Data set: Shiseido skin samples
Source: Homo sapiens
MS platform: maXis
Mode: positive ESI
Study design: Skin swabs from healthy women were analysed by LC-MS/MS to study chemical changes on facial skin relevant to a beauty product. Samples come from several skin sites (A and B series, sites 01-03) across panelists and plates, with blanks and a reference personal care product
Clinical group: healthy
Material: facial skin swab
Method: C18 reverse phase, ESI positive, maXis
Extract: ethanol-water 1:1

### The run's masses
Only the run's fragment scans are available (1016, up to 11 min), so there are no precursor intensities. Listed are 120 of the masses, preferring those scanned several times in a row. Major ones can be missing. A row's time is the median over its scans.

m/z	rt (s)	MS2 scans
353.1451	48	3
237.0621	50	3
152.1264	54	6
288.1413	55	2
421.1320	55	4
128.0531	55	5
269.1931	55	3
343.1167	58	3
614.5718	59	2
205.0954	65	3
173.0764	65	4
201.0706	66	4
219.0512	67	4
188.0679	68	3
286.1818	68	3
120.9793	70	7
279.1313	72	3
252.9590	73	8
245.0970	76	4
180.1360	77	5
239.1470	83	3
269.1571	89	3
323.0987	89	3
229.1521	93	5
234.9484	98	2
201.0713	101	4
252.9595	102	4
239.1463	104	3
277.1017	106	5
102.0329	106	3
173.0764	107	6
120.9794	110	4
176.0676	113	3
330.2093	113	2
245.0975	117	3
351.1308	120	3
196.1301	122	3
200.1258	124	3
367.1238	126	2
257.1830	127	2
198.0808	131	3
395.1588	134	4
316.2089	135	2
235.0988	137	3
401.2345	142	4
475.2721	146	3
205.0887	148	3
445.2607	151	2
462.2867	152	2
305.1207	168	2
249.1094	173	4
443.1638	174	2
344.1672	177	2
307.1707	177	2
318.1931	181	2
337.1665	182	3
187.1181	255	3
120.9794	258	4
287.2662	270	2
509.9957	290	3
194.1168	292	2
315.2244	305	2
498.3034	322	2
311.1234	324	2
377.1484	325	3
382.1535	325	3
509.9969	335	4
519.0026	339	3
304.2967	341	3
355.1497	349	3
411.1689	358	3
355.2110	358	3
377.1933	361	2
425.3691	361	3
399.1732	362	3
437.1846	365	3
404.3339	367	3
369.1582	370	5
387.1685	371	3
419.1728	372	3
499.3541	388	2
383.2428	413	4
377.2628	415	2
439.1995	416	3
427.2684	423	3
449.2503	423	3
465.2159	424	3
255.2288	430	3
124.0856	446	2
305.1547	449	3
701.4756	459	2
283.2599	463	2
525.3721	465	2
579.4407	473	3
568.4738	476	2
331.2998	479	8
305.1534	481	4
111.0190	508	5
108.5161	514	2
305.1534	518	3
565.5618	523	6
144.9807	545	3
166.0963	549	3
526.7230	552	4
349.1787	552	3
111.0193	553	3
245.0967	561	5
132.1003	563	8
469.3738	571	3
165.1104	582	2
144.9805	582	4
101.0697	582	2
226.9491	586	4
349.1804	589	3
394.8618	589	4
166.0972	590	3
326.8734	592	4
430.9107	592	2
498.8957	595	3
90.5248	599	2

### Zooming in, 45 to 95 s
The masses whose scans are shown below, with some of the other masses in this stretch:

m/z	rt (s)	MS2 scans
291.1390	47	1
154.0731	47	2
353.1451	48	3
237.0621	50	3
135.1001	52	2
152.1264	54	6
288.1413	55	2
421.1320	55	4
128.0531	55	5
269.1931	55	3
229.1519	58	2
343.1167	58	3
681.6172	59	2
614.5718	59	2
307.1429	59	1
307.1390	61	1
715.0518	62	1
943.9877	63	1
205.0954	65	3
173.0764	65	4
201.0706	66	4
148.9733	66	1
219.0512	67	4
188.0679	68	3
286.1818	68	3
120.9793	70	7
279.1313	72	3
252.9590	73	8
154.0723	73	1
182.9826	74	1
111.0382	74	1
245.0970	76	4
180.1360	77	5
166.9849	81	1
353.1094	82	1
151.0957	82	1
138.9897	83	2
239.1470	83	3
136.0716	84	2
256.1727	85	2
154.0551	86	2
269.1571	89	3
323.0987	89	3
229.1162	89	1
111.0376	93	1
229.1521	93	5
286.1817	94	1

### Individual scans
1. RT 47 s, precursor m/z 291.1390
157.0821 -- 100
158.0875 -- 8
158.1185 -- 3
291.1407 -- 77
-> Best ion formula, uncertain: C11H24NaO7+. Another ion of the same compound would help confirm this.
Annotated peaks: 157.0821 C6H14NaO3+; 291.1407 C11H24NaO7+ (precursor)

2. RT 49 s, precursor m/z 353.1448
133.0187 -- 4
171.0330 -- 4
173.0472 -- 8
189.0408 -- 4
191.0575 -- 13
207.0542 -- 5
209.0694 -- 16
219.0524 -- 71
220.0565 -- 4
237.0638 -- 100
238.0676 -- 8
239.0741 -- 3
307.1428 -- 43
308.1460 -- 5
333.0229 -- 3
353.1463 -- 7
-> Ranked ion formulas (unconfirmed): C15H21N4O6+ 0.15. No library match.

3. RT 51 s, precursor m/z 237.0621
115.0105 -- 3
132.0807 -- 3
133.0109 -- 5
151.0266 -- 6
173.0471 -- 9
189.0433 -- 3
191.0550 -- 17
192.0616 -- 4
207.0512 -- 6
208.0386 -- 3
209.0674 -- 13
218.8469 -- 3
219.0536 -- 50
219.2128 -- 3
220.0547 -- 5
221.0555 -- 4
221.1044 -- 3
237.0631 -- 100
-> Reads as metal adduct ion.

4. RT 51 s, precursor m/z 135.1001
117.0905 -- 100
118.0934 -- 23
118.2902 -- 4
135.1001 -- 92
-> Likely formula C6H14O3 ([M+H]+, ion C6H15O3+). This scan alone may not settle the call.
Annotated peaks: 117.0905 C6H13O2+; 135.1001 C6H15O3+ (precursor)

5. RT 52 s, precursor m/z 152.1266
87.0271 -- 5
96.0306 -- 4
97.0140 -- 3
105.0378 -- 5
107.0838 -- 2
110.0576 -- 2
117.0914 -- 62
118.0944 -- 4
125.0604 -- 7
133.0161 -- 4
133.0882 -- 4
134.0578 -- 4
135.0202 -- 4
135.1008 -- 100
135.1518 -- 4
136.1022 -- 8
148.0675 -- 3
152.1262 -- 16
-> Comes out with scan 4, and the two masses fit one molecule, C6H14O3, as [M+H]+ there and [M+NH4]+ here. The ion is then C6H18NO3+.
Annotated peaks: 117.0914 C6H13O2+; 135.1008 C6H15O3+
Chance of each structure for C6H14O3 [M+NH4]+: 1,1'-oxydi-2-propanol, CC(O)COCC(C)O, p=17%; poly(propylene glycol) macromolecule, CC(O)COC(C)CO, p=12%; 3-(3-hydroxypropoxy)propan-1-ol, OCCCOCCCO, p=7%; something else, p=64%

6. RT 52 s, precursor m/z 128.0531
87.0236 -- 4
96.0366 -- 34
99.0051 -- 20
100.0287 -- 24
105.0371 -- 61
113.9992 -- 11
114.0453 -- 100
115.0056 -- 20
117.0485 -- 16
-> Best ion formula, uncertain: C6H10NS+. This scan alone may not settle the call. Much of the strong signal is not assigned to this ion.

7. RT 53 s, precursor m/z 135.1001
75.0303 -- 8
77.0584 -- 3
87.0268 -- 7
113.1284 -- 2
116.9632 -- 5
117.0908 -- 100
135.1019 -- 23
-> Likely formula C6H14O3 ([M+H]+, ion C6H15O3+). Class: Organooxygen compounds. This scan alone may not settle the call.
Annotated peaks: 117.0908 C6H13O2+; 135.1019 C6H15O3+ (precursor)

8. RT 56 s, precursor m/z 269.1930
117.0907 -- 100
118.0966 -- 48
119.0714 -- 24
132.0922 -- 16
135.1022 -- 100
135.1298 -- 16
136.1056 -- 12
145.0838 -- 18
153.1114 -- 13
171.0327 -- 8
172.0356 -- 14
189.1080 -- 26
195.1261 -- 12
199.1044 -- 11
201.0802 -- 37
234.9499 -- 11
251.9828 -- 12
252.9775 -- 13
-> Appears at about the same time as scan 4, and the two masses fit one molecule, C6H14O3, as [M+H]+ there and [2M+H]+ here. The ion is then C12H29O6+.

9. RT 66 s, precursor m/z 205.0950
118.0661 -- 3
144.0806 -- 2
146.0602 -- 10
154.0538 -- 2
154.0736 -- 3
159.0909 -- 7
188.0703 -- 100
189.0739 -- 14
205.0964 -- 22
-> [M+H]+ of C11H12N2O2, probably Tryptophan, NC(Cc1c[nH]c2ccccc12)C(=O)O. Class: Indoles and derivatives.
Annotated peaks: 146.0602 C9H8NO+; 159.0909 C10H11N2+ tryptophan immonium; 188.0703 C11H10NO2+; 205.0964 C11H13N2O2+ (precursor)
Chance of each structure for C11H12N2O2 [M+H]+: Tryptophan, NC(Cc1c[nH]c2ccccc12)C(=O)O, p=82%; something else, p=18%

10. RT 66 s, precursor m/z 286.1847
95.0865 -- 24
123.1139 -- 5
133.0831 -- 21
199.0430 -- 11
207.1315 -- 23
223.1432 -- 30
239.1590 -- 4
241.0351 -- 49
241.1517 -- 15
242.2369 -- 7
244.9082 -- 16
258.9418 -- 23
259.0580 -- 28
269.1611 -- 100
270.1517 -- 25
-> Best ion formula, uncertain: C11H28NO7+. This scan alone may not settle the call.

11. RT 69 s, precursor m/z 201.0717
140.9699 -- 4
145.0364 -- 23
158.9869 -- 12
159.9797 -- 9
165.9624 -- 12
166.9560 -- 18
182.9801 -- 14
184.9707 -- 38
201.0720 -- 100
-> Reads as inorganic or metal-containing ion. This scan alone may not settle the call.

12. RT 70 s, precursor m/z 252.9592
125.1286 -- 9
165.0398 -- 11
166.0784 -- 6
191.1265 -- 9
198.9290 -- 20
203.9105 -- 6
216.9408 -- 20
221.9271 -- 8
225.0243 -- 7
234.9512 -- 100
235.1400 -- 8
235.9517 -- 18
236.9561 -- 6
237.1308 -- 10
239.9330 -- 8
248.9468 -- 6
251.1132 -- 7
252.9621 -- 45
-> Reads as inorganic or metal-containing ion. This scan alone may not settle the call.

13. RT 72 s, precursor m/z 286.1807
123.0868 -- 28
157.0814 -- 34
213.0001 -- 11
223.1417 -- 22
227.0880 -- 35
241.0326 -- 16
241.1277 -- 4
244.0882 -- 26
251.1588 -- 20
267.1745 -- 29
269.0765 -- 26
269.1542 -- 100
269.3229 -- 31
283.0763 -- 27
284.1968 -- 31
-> Best ion formula, uncertain: C18H24NO2+. This scan alone may not settle the call. Much of the strong signal is not assigned to this ion.

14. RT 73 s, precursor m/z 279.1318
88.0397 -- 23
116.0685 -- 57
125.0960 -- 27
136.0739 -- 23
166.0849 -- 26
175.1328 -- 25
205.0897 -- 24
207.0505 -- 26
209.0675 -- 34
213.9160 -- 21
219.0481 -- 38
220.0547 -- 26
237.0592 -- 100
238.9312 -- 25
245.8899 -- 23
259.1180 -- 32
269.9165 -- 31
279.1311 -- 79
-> Best ion formula, uncertain: C14H19N2O4+. This scan alone may not settle the call. Much of the strong signal is not assigned to this ion.

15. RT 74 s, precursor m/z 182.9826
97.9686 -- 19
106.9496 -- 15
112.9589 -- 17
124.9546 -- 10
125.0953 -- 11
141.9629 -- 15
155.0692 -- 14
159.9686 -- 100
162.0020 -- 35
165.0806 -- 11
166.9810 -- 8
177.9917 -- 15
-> Reads as inorganic or metal-containing ion. This scan alone may not settle the call.

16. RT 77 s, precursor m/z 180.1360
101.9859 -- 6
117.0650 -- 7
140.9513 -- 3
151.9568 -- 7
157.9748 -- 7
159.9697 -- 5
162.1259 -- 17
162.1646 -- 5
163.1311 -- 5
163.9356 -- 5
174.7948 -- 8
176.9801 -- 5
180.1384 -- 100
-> Best ion formula, uncertain: C9H19NNaO+. Another ion of the same compound would help confirm this.

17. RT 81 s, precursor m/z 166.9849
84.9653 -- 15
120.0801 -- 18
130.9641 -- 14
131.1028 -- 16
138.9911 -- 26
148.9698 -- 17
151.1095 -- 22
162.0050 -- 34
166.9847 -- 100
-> Reads as inorganic or metal-containing ion. This scan alone may not settle the call.

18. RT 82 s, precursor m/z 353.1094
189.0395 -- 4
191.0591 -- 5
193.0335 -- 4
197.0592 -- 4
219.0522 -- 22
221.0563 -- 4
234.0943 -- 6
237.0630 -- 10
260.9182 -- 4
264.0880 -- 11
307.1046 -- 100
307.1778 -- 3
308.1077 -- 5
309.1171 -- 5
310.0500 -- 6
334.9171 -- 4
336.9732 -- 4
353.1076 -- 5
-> Best ion formula, uncertain: C19H17N2O5+. This scan alone may not settle the call.
Annotated peaks: 191.0591 C13H7N2+; 234.0943 C16H12NO+; 264.0880 C13H14NO5+; 307.1046 C18H15N2O3+

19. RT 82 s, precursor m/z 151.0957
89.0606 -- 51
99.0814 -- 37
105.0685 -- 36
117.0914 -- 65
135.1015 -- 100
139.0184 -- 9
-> Composition C6H15O4+; not identified further. This scan alone may not settle the call.

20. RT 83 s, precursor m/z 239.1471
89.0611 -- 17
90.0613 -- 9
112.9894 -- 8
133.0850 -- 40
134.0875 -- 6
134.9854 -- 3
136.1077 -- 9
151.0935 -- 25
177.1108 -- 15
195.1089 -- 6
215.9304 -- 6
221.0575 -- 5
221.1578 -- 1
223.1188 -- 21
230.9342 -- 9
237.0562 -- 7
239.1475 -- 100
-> [M+H]+ of C10H22O6, probably pentaethylene glycol, OCCOCCOCCOCCOCCO. Class: Organooxygen compounds. This scan alone may not settle the call.
Annotated peaks: 89.0611 C4H9O2+; 133.0850 C6H13O3+; 177.1108 C8H17O4+; 223.1188 C9H19O6+; 239.1475 C10H23O6+ (precursor)
Chance of each structure for C10H22O6 [M+H]+: pentaethylene glycol, OCCOCCOCCOCCOCCO, p=86%; something else, p=14%

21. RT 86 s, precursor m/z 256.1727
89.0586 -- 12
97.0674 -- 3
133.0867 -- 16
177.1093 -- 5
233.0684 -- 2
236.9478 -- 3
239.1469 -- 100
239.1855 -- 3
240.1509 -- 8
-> Elutes with scan 20, and the two masses fit one molecule, C10H22O6, as [M+H]+ there and [M+NH4]+ here. [M+NH4]+ of C10H22O6, probably pentaethylene glycol, OCCOCCOCCOCCOCCO. This scan alone may not settle the call.
Annotated peaks: 89.0586 C4H9O2+; 133.0867 C6H13O3+; 239.1469 C10H23O6+
Chance of each structure for C10H22O6 [M+NH4]+: pentaethylene glycol, OCCOCCOCCOCCOCCO, p=75%; something else, p=25%

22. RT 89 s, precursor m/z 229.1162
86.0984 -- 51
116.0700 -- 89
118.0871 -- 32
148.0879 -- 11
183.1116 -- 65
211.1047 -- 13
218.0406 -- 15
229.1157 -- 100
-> [M+H]+ of C10H16N2O4; a weak lead is Pyroglutamylvaline, CC(C)C(NC(=O)C1CCC(=O)N1)C(=O)O or something close to it. Class: Carboxylic acids and derivatives.
Annotated peaks: 86.0984 C5H12N+; 116.0700 C5H10NO2+; 118.0871 C5H12NO2+; 183.1116 C9H15N2O2+
Chance of each structure for C10H16N2O4 [M+H]+: Pyroglutamylvaline, CC(C)C(NC(=O)C1CCC(=O)N1)C(=O)O, p=40%; something else, p=60%

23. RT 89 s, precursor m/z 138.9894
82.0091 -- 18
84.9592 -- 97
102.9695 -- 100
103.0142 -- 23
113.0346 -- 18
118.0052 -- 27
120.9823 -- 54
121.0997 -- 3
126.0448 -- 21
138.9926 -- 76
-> Reads as inorganic or metal-containing ion.

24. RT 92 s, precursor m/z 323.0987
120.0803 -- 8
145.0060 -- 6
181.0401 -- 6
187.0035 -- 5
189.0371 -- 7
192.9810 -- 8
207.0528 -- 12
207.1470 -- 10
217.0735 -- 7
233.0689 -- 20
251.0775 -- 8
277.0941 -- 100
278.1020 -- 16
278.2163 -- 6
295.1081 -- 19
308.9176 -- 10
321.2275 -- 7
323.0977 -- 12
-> Best ion formula, uncertain: C16H16N2NaO4+.
Annotated peaks: 207.0528 C11H8N2NaO+; 217.0735 C13H10N2Na+; 251.0775 C13H12N2NaO2+; 277.0941 C15H14N2NaO2+; 295.1081 C15H16N2NaO3+; 323.0977 C16H16N2NaO4+ (precursor)

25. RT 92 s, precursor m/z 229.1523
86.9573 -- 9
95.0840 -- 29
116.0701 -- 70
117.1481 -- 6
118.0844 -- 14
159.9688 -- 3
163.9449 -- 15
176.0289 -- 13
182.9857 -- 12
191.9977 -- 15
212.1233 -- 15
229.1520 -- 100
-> Likely formula C11H20N2O3 ([M+H]+, ion C11H21N2O3+). Class: Carboxylic acids and derivatives. This scan alone may not settle the call.
Annotated peaks: 95.0840 C7H11+; 116.0701 C5H10NO2+
Chance of each structure for C11H20N2O3 [M+H]+: H-Ile-Pro-OH, CCC(C)C(N)C(=O)N1CCCC1C(=O)O, p=17%; Leucylproline, CC(C)CC(N)C(=O)N1CCCC1C(=O)O, p=9%; something else, p=74%

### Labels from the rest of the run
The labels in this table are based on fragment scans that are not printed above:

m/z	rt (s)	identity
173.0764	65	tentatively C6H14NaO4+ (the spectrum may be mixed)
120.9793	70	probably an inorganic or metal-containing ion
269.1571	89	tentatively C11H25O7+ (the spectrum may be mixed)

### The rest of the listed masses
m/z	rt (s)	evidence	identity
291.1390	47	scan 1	tentatively C11H24NaO7+
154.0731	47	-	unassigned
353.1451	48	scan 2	unassigned
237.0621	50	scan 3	probably a metal adduct ion
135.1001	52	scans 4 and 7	probably C6H14O3 [M+H]+
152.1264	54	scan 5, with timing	probably [M+NH4]+ of the molecule that gives 135.1001 (C6H14O3)
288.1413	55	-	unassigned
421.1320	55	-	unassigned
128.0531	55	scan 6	tentatively C6H10NS+ (the spectrum may be mixed)
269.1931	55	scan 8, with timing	probably [2M+H]+ of the molecule that gives 135.1001 (C6H14O3)
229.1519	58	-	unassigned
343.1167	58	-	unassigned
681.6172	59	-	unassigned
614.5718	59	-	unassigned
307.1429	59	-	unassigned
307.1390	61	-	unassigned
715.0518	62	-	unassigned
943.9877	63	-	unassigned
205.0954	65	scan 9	likely Tryptophan, C11H12N2O2 [M+H]+
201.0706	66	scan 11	probably an inorganic or metal-containing ion
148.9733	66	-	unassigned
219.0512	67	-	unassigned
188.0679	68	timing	probably [M+H-NH3]+ of the molecule that gives 205.0954 (likely Tryptophan)
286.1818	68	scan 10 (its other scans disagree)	tentatively C11H28NO7+
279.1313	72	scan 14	tentatively C14H19N2O4+ (the spectrum may be mixed)
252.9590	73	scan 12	probably an inorganic or metal-containing ion
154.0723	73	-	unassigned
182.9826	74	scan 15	probably an inorganic or metal-containing ion
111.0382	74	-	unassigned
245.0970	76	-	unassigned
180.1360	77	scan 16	tentatively C9H19NNaO+
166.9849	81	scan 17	probably an inorganic or metal-containing ion
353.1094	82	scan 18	tentatively C19H17N2O5+
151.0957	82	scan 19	probably C6H15O4+
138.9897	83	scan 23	probably an inorganic or metal-containing ion
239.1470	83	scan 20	likely pentaethylene glycol, C10H22O6 [M+H]+, usually a lab contaminant
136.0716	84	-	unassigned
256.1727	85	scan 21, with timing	probably [M+NH4]+ of the molecule that gives 239.1470 (likely pentaethylene glycol), usually a lab contaminant
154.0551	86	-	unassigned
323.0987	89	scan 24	tentatively C16H16N2NaO4+
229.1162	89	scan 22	tentatively Pyroglutamylvaline or an isomer, C10H16N2O4 [M+H]+
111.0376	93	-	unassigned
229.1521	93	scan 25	probably C11H20N2O3 [M+H]+
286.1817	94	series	probably an ethoxylated polymer, in a series 44.026 Da apart in neutral mass

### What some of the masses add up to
- At 52 s, 3 masses probably come from one molecule, C6H14O3: 135.1001 [M+H]+, 152.1264 [M+NH4]+ and 269.1931 [2M+H]+.
- At 65 s, 2 masses probably come from one molecule, likely Tryptophan (C11H12N2O2): 205.0954 [M+H]+ and 188.0679 [M+H-NH3]+.
- At 83 s, 2 masses probably come from one molecule, likely pentaethylene glycol (C10H22O6), usually a lab contaminant: 239.1470 [M+H]+ and 256.1727 [M+NH4]+.